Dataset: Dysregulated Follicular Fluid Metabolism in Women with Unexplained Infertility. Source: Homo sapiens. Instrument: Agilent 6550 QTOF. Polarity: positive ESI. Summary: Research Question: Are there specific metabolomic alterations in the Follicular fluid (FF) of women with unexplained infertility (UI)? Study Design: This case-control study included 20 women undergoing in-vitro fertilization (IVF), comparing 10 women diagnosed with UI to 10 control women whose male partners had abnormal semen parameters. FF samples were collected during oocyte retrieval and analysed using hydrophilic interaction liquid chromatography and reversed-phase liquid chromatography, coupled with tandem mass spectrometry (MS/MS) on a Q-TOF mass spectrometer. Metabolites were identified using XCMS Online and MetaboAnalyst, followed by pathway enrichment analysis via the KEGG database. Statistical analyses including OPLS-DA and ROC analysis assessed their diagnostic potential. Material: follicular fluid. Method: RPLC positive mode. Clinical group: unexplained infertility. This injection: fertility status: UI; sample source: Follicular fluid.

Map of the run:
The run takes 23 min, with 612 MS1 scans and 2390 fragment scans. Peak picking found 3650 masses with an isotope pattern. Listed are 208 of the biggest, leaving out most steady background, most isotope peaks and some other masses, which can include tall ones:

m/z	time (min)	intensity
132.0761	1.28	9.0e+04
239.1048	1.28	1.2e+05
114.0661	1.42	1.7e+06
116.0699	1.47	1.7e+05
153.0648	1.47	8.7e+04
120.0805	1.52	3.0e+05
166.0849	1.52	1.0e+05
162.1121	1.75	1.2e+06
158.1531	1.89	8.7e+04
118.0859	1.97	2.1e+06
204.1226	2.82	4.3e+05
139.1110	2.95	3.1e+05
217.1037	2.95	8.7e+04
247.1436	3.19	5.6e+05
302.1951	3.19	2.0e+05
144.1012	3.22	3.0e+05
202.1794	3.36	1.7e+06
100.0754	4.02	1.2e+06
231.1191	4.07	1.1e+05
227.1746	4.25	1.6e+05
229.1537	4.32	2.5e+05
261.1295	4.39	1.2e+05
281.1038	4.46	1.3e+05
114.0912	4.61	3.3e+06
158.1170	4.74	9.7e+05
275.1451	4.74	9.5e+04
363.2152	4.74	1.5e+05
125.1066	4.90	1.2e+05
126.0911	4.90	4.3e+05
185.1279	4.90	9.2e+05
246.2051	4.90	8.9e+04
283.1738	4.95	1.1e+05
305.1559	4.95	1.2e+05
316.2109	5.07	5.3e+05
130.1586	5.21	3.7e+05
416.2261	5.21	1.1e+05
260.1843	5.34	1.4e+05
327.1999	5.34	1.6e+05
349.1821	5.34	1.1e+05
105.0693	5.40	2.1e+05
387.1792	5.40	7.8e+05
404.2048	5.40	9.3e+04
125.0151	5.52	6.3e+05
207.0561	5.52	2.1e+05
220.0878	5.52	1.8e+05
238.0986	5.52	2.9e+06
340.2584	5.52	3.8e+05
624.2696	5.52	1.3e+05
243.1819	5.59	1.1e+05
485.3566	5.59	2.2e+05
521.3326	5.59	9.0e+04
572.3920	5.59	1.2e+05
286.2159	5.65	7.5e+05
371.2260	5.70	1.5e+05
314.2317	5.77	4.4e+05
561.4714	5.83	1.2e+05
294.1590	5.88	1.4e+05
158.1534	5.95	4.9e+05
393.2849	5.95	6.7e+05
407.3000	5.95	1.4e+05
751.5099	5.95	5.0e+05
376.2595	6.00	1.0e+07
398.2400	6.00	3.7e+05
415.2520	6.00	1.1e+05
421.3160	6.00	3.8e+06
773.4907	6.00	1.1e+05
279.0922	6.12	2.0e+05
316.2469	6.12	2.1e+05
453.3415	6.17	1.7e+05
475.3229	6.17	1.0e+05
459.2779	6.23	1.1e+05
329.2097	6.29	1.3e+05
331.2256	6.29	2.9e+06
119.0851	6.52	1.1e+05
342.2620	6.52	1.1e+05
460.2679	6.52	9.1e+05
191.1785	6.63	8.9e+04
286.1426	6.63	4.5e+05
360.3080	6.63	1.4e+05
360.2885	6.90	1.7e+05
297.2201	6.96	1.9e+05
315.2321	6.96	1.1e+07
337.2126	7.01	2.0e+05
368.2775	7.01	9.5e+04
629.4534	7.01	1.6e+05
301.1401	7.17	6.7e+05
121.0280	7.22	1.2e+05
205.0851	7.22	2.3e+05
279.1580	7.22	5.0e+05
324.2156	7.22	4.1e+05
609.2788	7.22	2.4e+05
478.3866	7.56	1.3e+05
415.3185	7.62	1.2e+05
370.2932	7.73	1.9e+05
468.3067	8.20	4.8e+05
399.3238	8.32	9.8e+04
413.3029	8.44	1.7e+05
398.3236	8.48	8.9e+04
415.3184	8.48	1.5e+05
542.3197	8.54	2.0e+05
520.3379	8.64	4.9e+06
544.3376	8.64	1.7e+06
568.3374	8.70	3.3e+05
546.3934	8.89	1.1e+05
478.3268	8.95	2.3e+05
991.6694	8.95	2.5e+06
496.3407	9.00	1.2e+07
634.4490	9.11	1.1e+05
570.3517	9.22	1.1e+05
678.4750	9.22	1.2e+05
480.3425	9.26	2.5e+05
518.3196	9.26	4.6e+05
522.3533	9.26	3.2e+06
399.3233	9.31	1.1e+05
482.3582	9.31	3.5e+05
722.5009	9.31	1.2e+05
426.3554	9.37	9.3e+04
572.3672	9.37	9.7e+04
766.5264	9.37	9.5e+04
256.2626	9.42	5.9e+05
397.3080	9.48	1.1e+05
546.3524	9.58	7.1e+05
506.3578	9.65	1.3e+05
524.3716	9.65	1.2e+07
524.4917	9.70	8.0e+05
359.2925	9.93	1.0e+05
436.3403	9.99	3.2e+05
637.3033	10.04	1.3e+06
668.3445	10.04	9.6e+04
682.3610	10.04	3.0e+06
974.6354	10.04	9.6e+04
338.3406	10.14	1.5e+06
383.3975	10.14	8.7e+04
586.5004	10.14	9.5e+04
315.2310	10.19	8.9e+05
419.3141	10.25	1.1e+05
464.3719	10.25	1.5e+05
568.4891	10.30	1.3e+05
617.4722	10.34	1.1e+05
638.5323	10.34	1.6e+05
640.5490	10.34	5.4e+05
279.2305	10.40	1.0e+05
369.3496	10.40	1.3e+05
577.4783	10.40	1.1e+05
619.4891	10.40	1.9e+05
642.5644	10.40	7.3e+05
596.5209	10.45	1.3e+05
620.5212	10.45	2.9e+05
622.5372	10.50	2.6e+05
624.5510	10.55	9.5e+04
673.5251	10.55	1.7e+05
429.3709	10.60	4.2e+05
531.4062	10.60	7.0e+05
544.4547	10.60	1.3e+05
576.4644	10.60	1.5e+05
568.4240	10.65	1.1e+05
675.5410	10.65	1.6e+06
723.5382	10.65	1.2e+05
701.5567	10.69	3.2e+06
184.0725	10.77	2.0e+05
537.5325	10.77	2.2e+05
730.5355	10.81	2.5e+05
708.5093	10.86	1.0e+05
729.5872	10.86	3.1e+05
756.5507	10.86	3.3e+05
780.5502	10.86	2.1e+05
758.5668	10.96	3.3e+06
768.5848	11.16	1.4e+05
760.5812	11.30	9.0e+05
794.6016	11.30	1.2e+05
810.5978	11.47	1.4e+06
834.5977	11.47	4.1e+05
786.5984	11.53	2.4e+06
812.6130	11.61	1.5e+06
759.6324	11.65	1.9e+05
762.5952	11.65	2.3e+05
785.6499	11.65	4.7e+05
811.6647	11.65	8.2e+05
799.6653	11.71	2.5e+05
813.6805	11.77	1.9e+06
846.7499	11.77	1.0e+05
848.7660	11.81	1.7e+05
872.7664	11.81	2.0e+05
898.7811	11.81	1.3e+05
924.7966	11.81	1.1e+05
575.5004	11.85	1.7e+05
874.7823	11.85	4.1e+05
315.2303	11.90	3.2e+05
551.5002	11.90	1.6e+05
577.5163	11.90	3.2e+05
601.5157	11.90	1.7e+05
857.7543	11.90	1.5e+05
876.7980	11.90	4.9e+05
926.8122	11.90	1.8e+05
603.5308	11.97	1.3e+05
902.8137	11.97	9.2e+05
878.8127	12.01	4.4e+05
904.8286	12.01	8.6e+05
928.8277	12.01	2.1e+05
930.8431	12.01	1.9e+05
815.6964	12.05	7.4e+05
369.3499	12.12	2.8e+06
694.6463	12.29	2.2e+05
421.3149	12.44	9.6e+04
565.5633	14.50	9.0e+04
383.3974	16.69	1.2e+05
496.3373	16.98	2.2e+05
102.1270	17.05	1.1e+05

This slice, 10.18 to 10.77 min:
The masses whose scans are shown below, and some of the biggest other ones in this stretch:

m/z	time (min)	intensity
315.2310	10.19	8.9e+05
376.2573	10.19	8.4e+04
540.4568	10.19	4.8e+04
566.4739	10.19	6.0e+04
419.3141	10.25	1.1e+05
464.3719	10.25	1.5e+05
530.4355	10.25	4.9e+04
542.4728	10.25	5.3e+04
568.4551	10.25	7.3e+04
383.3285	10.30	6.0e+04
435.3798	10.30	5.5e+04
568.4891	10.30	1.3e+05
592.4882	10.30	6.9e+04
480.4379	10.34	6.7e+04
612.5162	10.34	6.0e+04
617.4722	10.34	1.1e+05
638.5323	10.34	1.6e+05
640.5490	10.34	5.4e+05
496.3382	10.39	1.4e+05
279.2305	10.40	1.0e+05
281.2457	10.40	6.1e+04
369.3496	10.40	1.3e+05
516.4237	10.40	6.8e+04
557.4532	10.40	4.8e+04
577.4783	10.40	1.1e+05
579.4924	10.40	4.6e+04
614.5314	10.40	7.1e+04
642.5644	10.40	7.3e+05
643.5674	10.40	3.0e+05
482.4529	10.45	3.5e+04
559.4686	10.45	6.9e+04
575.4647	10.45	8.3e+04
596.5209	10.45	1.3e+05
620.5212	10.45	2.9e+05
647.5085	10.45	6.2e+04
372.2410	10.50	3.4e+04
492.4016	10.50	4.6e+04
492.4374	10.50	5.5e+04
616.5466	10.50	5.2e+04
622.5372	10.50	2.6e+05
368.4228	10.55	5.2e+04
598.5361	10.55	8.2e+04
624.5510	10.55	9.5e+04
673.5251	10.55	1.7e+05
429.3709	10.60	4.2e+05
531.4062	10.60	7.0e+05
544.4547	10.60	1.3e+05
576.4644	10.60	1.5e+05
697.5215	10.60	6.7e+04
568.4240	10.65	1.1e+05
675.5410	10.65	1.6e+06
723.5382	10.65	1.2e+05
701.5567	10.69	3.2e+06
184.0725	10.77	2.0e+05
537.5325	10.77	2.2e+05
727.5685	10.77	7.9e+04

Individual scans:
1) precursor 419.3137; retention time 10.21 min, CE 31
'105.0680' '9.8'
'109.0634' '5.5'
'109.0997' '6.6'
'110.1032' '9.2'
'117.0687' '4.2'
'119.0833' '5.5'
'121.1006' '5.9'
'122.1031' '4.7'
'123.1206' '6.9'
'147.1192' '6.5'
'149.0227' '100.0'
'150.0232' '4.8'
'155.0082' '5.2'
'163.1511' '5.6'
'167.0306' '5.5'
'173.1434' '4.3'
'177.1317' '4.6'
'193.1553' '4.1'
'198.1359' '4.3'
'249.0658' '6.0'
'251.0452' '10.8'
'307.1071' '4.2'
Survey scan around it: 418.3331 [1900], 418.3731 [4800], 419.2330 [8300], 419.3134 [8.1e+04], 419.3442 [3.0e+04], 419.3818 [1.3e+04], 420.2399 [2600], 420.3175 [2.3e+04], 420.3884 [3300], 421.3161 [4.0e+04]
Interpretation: Ion formula C26H43O4+; adduct and structure open. (p = 0.98). Class: Benzene and substituted derivatives.
Assigned peaks:
  149.0227 C8H5O3+
  121.1006 C9H13+
  117.0687 C9H9+
  109.0997 C8H13+
  109.0634 C7H9O+

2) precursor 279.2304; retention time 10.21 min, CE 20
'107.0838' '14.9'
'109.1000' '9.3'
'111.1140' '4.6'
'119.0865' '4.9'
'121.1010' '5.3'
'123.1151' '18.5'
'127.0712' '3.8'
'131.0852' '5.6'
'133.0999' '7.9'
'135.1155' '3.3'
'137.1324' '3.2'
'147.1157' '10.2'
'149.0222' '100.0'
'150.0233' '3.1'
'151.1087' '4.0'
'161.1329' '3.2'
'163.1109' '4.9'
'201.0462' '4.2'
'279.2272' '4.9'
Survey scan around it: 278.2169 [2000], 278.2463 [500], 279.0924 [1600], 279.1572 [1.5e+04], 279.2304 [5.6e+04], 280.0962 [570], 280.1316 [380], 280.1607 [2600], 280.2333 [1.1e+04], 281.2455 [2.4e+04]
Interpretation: Ion formula probably C18H31O2+. Much of the strong signal is not assigned to this ion.

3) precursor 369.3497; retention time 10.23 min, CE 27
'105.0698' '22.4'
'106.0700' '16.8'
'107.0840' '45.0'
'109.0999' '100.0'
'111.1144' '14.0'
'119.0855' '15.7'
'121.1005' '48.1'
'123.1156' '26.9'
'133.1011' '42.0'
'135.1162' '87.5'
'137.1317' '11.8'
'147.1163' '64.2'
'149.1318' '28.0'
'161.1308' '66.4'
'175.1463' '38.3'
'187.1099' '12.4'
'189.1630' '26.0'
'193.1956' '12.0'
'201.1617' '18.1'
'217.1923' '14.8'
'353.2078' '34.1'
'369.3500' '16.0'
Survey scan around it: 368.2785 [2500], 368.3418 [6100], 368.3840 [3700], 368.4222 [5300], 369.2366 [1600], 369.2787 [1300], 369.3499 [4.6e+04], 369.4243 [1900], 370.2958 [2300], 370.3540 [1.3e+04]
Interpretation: Ion formula C27H45+; adduct and structure open. (p = 0.98).
Assigned peaks:
  369.3500 C27H45+ precursor
  201.1617 C15H21+
  189.1630 C14H21+
  175.1463 C13H19+
  161.1308 C12H17+
  149.1318 C11H17+
  147.1163 C11H15+
  137.1317 C10H17+
  135.1162 C10H15+
  133.1011 C10H13+
  123.1156 C9H15+
  121.1005 C9H13+
  119.0855 C9H11+
  109.0999 C8H13+
  107.0840 C8H11+
  105.0698 C8H9+

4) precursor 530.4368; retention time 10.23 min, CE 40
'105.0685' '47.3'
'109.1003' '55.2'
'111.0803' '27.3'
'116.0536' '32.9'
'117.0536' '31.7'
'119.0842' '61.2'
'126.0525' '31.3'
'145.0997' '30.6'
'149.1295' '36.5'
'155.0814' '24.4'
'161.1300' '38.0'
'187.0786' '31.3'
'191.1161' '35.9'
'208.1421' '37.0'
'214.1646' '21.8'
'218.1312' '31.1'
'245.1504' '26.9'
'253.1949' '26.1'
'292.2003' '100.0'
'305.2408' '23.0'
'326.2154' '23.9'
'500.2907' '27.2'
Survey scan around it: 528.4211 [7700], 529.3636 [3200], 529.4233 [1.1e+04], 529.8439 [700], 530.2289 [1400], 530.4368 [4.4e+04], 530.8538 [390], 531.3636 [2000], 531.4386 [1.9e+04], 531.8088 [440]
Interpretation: By mass alone: 145.0997 C11H13+, 119.0842 C9H11+, 117.0536 C5H9O3+, 111.0803 C7H11O+, 109.1003 C8H13+. No confident formula. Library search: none.

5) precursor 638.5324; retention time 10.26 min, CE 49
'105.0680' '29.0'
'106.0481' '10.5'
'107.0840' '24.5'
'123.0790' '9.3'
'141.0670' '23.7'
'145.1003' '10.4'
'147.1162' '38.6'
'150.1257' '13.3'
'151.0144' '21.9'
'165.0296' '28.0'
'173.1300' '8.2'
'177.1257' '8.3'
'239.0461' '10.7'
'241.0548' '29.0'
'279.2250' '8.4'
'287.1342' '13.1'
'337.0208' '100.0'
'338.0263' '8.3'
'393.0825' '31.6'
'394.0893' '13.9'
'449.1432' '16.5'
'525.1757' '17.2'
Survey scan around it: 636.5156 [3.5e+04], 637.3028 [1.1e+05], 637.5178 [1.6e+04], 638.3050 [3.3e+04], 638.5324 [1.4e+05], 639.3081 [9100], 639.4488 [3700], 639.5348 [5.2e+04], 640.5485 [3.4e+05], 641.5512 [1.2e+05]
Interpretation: By mass alone: 147.1162 C11H15+, 145.1003 C11H13+. No confident formula. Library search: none.

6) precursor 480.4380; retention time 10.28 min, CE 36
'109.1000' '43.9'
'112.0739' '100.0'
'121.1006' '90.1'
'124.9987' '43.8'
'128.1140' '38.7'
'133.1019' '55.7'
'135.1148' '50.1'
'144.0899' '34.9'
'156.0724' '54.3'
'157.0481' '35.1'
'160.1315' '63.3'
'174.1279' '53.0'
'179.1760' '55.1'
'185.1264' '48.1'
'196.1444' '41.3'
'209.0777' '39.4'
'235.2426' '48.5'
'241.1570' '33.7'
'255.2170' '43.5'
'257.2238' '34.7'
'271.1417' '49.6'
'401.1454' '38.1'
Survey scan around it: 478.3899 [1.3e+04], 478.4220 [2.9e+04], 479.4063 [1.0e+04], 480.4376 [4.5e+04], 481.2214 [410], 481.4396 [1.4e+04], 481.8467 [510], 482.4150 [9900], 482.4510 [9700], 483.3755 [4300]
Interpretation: By mass alone: 121.1006 C9H13+, 109.1000 C8H13+. No confident formula. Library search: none.

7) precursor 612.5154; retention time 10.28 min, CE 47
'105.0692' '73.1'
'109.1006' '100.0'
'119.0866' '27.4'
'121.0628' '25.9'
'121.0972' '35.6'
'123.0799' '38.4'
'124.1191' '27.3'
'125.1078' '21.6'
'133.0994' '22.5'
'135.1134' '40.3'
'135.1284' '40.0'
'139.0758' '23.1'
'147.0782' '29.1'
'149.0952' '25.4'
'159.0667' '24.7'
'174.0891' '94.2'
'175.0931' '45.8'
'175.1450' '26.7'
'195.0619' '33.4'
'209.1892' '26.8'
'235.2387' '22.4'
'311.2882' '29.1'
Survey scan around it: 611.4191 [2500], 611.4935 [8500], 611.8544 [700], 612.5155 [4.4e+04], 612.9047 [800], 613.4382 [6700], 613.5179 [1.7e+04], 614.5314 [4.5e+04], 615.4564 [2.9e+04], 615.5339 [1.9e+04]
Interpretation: By mass alone: 149.0952 C10H13O+, 123.0799 C8H11O+, 109.1006 C8H13+, 105.0692 C8H9+. No confident formula. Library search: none.

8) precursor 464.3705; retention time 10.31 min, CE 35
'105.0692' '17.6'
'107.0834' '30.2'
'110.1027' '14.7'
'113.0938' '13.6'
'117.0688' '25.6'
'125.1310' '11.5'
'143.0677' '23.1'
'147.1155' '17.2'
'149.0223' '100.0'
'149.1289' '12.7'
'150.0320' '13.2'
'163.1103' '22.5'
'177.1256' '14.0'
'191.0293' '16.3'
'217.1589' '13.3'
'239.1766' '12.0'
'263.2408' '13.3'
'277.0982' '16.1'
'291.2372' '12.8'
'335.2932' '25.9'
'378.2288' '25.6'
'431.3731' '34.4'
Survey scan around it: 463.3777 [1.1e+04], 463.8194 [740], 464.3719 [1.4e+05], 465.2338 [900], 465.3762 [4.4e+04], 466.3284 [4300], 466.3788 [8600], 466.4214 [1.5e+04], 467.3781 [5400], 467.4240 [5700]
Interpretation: Ion formula probably C28H50NO4+. A better scan would help confirm this.

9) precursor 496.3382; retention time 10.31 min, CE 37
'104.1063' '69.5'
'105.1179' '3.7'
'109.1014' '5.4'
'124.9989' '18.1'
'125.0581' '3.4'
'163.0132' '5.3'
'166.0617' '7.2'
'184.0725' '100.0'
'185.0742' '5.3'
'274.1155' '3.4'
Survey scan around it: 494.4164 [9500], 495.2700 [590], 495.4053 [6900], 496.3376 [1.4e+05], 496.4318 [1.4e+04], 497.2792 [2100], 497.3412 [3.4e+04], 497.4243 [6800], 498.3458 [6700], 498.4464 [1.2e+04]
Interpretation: LPC 16:0, C24H50NO7P, [M+H]+; lysophosphatidylcholine by its class-specific fragments. The spectrum gives chain length, not branching or attachment site.
Assigned peaks:
  184.0725 C5H15NO4P+
  166.0617 C5H13NO3P+
  124.9989 C2H6O4P+
  109.1014 C8H13+
  104.1063 C5H14NO+

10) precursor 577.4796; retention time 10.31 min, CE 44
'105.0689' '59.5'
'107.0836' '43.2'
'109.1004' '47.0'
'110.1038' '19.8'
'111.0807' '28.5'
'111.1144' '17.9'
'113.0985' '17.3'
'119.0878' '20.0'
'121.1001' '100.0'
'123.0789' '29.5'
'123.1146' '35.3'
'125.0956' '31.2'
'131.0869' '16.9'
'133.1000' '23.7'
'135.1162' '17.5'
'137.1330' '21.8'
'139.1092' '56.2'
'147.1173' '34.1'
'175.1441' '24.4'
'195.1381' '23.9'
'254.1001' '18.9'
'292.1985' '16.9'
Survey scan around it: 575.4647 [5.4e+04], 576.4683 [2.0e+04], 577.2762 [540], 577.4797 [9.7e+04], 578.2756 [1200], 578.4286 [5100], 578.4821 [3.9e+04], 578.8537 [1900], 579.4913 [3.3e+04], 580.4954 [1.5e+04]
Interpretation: By mass alone: 135.1162 C10H15+, 133.1000 C10H13+, 125.0956 C8H13O+, 121.1001 C9H13+, 109.1004 C8H13+, 105.0689 C8H9+. No confident formula. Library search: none.

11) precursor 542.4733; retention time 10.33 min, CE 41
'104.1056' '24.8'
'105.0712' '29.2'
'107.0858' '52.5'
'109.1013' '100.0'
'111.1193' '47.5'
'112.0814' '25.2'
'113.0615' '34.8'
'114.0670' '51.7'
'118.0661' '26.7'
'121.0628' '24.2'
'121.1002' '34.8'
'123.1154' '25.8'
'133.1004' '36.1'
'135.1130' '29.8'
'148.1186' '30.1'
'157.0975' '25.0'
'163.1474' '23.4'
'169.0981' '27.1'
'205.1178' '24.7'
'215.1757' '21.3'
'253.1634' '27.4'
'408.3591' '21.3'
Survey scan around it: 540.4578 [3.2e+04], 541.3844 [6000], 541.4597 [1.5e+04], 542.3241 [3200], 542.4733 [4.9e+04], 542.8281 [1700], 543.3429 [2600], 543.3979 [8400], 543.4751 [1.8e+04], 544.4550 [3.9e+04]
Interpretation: By mass alone: 163.1474 C12H19+, 133.1004 C10H13+, 123.1154 C9H15+, 121.1002 C9H13+, 109.1013 C8H13+, 104.1056 C5H14NO+. Commonly read as 104.1056 (choline), though other structures fit. No confident formula. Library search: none.

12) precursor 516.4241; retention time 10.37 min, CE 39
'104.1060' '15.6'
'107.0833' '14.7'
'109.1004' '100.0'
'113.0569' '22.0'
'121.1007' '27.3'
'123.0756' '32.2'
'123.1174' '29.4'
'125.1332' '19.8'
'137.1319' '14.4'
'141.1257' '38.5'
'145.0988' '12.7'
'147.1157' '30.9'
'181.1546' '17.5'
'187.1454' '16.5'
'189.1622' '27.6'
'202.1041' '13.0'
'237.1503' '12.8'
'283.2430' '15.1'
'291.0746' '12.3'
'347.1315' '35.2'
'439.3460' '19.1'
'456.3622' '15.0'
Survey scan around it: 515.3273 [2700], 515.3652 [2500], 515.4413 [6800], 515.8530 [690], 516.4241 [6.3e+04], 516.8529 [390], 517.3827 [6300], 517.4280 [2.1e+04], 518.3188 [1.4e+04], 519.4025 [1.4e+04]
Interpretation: By mass alone: 147.1157 C11H15+, 137.1319 C10H17+, 121.1007 C9H13+, 109.1004 C8H13+, 104.1060 C5H14NO+. Commonly read as 104.1060 (choline), though other structures fit. No confident formula. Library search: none.

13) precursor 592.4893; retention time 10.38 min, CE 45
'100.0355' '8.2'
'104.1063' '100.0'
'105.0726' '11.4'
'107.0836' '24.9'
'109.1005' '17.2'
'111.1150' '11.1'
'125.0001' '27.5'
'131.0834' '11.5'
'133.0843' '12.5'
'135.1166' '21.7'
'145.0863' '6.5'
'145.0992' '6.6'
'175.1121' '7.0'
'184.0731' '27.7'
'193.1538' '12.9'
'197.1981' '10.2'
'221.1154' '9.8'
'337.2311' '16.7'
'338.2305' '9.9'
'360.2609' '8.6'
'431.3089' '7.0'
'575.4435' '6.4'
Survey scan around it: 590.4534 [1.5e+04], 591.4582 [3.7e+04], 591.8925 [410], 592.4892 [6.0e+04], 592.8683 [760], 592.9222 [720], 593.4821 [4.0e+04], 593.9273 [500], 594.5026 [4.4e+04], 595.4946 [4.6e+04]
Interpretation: By mass alone: 135.1166 C10H15+, 109.1005 C8H13+, 104.1063 C5H14NO+. Commonly read as 104.1063 (choline), though other structures fit. No confident formula. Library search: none.

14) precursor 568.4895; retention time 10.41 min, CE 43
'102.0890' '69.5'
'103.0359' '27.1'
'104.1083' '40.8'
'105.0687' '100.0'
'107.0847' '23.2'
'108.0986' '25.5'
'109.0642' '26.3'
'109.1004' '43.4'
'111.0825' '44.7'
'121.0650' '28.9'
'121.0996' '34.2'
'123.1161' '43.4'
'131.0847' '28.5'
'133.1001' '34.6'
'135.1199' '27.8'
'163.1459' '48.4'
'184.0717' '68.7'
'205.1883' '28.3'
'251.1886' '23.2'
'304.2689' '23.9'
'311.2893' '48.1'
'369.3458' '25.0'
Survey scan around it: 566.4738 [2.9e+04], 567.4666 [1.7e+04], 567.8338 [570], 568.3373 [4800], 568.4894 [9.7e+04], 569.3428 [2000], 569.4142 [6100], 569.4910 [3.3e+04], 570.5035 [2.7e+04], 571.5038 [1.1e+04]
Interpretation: By mass alone: 133.1001 C10H13+, 131.0847 C10H11+, 123.1161 C9H15+, 109.1004 C8H13+, 109.0642 C7H9O+, 107.0847 C8H11+, 105.0687 C8H9+. No confident formula. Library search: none.

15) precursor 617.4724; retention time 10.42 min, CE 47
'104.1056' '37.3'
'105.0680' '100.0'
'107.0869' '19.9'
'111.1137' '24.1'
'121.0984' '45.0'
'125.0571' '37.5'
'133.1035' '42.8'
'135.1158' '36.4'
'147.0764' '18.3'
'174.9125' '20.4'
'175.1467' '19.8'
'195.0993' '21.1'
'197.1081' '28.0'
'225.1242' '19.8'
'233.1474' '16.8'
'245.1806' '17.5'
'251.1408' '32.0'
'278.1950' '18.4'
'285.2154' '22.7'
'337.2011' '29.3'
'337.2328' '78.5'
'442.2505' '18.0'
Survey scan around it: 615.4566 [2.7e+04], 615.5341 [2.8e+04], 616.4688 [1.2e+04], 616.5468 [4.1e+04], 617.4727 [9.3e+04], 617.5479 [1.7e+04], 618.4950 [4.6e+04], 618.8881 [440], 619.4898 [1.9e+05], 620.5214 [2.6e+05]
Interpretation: By mass alone: 135.1158 C10H15+. No confident formula. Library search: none.

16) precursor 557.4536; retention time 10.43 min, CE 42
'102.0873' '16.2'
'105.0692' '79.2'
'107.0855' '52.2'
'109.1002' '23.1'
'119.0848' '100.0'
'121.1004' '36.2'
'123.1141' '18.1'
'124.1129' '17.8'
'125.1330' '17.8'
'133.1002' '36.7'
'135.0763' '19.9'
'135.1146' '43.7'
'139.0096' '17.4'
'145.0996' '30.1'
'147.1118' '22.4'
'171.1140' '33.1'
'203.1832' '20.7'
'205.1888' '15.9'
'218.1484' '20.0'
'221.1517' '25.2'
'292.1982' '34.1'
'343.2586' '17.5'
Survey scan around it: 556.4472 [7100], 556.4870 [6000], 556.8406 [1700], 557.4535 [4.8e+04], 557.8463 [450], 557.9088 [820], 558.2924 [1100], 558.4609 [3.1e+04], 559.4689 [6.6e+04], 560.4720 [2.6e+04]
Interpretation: Ion formula probably C36H61O4+.

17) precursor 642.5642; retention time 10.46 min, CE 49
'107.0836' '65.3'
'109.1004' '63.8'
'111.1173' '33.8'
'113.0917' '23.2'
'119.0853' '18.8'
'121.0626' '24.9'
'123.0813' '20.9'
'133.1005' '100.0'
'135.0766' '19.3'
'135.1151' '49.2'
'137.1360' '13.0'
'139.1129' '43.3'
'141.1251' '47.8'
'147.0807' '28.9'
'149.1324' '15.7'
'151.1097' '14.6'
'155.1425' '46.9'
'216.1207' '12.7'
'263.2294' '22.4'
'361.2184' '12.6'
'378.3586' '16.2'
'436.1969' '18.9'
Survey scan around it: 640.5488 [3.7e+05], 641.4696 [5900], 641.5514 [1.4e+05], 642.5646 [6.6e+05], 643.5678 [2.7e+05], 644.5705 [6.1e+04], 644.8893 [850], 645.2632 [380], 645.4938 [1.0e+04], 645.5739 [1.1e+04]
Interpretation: Ion formula probably C38H76NO6+. A better scan would help confirm this.

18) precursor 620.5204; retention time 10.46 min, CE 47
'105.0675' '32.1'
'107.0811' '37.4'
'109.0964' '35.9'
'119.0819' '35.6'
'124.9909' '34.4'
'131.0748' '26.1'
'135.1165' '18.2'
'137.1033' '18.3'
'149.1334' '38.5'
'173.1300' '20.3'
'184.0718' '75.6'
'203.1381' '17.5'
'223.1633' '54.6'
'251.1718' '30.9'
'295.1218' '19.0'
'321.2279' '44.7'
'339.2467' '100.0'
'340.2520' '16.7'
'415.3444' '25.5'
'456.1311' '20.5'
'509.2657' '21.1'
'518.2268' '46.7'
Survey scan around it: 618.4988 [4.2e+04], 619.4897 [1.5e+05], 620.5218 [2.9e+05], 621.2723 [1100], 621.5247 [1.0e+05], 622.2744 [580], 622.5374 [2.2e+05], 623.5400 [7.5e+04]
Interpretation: By mass alone: 135.1165 C10H15+, 107.0811 C3H11N2O2+. No confident formula. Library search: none.

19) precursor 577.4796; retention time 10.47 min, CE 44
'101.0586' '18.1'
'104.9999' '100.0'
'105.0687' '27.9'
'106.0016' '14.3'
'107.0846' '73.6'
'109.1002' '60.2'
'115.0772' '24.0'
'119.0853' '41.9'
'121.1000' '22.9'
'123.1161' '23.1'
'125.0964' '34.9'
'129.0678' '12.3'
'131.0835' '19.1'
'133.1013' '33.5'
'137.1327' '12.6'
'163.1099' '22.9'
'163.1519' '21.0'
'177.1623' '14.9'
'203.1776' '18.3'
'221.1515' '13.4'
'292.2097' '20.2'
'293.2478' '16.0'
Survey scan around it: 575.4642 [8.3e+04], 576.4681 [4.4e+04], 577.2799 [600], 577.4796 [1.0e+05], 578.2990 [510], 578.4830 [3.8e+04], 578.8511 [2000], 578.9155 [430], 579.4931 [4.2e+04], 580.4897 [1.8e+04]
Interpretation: Ion formula probably C36H65O5+. (p = 0.58).
Assigned peaks:
  221.1515 C14H21O2+
  203.1776 C15H23+
  177.1623 C13H21+
  163.1099 C11H15O+
  133.1013 C10H13+
  123.1161 C9H15+
  121.1000 C9H13+
  119.0853 C9H11+
  109.1002 C8H13+
  107.0846 C8H11+
  105.0687 C8H9+
  101.0586 C5H9O2+

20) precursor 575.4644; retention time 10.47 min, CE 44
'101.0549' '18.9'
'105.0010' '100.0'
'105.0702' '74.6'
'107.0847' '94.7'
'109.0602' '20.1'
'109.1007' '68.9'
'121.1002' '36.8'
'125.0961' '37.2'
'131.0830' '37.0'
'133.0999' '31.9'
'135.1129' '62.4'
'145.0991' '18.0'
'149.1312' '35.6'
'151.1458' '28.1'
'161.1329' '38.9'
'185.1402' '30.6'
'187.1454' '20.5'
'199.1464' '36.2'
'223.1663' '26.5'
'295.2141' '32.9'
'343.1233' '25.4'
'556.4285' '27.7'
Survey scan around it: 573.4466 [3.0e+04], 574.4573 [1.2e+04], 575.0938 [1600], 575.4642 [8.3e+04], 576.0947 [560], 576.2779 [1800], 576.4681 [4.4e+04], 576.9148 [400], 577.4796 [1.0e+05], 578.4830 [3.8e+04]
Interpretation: Ion formula probably C36H63O5+. Another ion of the same compound would help confirm this. Much of the strong signal is not assigned to this ion.

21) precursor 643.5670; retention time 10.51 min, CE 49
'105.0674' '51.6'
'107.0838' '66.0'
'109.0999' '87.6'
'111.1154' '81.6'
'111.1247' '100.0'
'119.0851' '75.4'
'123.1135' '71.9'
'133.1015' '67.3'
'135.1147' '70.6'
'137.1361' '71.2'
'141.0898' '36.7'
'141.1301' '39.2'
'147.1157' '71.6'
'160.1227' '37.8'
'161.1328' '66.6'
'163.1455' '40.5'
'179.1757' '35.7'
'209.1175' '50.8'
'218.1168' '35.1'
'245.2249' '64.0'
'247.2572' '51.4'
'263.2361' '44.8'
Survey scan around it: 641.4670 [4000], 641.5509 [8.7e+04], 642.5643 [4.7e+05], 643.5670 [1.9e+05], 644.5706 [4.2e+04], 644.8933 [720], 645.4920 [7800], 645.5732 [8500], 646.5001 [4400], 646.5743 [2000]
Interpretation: Ion formula probably C38H76NO6+. The selected precursor is its M+1 isotope peak.

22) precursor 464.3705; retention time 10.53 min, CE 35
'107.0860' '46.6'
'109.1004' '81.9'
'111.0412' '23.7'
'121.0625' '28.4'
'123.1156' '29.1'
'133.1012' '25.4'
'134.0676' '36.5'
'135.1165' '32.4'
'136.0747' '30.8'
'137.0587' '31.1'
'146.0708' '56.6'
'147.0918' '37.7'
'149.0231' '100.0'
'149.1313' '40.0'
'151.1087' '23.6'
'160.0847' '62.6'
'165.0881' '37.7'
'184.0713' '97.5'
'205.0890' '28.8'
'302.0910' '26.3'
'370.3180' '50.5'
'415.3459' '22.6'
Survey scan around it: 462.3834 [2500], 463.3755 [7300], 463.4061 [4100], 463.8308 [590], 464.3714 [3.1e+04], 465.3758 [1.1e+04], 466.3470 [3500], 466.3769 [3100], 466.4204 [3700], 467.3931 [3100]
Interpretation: By mass alone: 149.1313 C11H17+, 135.1165 C10H15+, 123.1156 C9H15+, 109.1004 C8H13+. No confident formula. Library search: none.

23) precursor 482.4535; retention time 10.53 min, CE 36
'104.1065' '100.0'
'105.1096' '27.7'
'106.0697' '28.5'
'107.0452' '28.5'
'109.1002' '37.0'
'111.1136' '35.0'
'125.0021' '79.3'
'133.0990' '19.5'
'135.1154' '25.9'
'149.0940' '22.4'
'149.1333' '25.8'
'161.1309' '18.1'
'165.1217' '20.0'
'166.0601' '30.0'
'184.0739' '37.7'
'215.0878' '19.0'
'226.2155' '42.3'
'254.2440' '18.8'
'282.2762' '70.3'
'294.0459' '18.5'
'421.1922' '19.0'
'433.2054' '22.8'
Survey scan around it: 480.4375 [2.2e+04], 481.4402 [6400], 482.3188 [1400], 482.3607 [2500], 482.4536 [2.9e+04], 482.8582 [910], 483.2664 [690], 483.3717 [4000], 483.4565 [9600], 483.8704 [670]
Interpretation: By mass alone: 165.1217 C6H17N2O3+, 161.1309 C12H17+, 135.1154 C10H15+, 109.1002 C8H13+, 104.1065 C5H14NO+. Commonly read as 104.1065 (choline), though other structures fit. No confident formula. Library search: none.

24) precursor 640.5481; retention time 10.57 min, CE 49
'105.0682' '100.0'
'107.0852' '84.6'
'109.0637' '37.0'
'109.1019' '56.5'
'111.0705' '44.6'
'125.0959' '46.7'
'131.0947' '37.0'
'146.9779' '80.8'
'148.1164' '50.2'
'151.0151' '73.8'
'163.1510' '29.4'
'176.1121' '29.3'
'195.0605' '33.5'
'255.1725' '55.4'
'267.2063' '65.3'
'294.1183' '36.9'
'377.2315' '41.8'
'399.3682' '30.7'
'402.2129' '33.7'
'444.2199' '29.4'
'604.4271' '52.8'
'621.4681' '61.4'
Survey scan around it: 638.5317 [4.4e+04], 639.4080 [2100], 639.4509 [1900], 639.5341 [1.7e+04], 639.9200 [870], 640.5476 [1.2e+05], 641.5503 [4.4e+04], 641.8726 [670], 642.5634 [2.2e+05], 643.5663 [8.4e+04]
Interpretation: Ion formula probably C38H74NO6+. Another ion of the same compound would help confirm this. Much of the strong signal is not assigned to this ion.

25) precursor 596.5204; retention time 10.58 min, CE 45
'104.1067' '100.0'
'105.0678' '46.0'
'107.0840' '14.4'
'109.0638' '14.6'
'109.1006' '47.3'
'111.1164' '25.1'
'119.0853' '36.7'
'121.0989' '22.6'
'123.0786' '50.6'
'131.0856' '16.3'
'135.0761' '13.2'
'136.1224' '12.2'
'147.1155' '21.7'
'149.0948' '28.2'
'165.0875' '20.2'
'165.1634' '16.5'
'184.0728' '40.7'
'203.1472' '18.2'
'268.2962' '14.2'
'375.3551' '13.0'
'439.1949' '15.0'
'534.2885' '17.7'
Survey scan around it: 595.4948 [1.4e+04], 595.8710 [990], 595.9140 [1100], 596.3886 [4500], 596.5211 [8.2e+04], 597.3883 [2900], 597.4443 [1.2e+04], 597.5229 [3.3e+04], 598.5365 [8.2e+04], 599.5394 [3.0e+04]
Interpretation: By mass alone: 165.1634 C12H21+, 147.1155 C11H15+, 119.0853 C9H11+, 111.1164 C8H15+, 109.1006 C8H13+, 104.1067 C5H14NO+. Commonly read as 104.1067 (choline), though other structures fit. No confident formula. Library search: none.

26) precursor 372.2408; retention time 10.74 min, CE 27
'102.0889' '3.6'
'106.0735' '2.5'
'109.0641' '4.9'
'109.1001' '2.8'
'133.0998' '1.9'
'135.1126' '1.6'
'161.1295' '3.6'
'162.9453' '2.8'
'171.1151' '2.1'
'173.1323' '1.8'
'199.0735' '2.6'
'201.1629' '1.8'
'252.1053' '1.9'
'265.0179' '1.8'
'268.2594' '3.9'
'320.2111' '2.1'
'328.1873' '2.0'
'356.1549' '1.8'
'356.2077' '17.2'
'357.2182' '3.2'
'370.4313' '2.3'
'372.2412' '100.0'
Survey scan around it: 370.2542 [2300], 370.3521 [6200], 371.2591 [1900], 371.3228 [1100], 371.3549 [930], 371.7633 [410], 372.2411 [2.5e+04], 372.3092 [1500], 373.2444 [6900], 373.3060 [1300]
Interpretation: Ion formula probably C25H30N3+.

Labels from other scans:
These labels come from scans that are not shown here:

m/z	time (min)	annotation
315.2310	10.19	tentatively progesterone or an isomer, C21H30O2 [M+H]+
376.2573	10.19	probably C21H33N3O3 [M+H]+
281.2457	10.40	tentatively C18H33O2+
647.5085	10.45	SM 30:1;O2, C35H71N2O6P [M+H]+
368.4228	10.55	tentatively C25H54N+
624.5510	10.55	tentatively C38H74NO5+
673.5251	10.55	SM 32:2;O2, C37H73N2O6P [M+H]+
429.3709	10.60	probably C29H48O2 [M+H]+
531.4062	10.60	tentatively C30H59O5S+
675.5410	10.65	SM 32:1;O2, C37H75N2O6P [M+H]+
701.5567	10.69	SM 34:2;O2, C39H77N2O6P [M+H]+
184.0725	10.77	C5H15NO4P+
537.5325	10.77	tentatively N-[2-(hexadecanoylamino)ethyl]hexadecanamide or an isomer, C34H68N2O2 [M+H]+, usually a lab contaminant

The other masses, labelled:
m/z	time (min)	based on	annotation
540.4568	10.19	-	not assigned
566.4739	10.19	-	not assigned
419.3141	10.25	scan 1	C26H43O4+
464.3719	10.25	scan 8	tentatively C28H50NO4+
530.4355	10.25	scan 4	not assigned
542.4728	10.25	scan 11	not assigned
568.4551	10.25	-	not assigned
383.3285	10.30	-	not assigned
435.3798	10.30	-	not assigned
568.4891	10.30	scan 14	not assigned
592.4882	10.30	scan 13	not assigned
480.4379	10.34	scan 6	not assigned
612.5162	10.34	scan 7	not assigned
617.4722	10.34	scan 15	not assigned
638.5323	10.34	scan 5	not assigned
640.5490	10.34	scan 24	tentatively C38H74NO6+ (the spectrum may be mixed)
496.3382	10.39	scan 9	LPC 16:0, C24H50NO7P [M+H]+
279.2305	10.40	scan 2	tentatively C18H31O2+ (the spectrum may be mixed)
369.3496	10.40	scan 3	C27H45+
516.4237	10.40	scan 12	not assigned
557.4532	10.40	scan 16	tentatively C36H61O4+
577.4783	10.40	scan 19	tentatively C36H65O5+
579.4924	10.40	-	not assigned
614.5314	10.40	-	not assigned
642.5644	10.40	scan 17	tentatively C38H76NO6+
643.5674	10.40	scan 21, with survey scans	probably an isotope peak of 642.5644
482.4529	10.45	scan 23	not assigned
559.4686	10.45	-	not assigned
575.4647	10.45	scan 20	tentatively C36H63O5+ (the spectrum may be mixed)
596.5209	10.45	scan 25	not assigned
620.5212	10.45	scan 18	not assigned
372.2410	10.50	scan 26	tentatively C25H30N3+
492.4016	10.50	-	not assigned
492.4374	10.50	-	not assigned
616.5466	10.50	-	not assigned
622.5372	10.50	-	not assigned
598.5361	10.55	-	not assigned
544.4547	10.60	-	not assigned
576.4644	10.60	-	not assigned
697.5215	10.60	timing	probably [M+Na]+ of the molecule that gives 675.5410 (SM 32:1;O2)
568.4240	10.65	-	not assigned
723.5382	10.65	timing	probably [M+Na]+ of the molecule that gives 701.5567 (SM 34:2;O2)
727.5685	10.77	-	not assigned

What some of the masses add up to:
- At 10.65 min, 2 masses probably come from one molecule, SM 32:1;O2 (C37H75N2O6P): 675.5410 [M+H]+ and 697.5215 [M+Na]+.
- At 10.69 min, 2 masses probably come from one molecule, SM 34:2;O2 (C39H77N2O6P): 701.5567 [M+H]+ and 723.5382 [M+Na]+.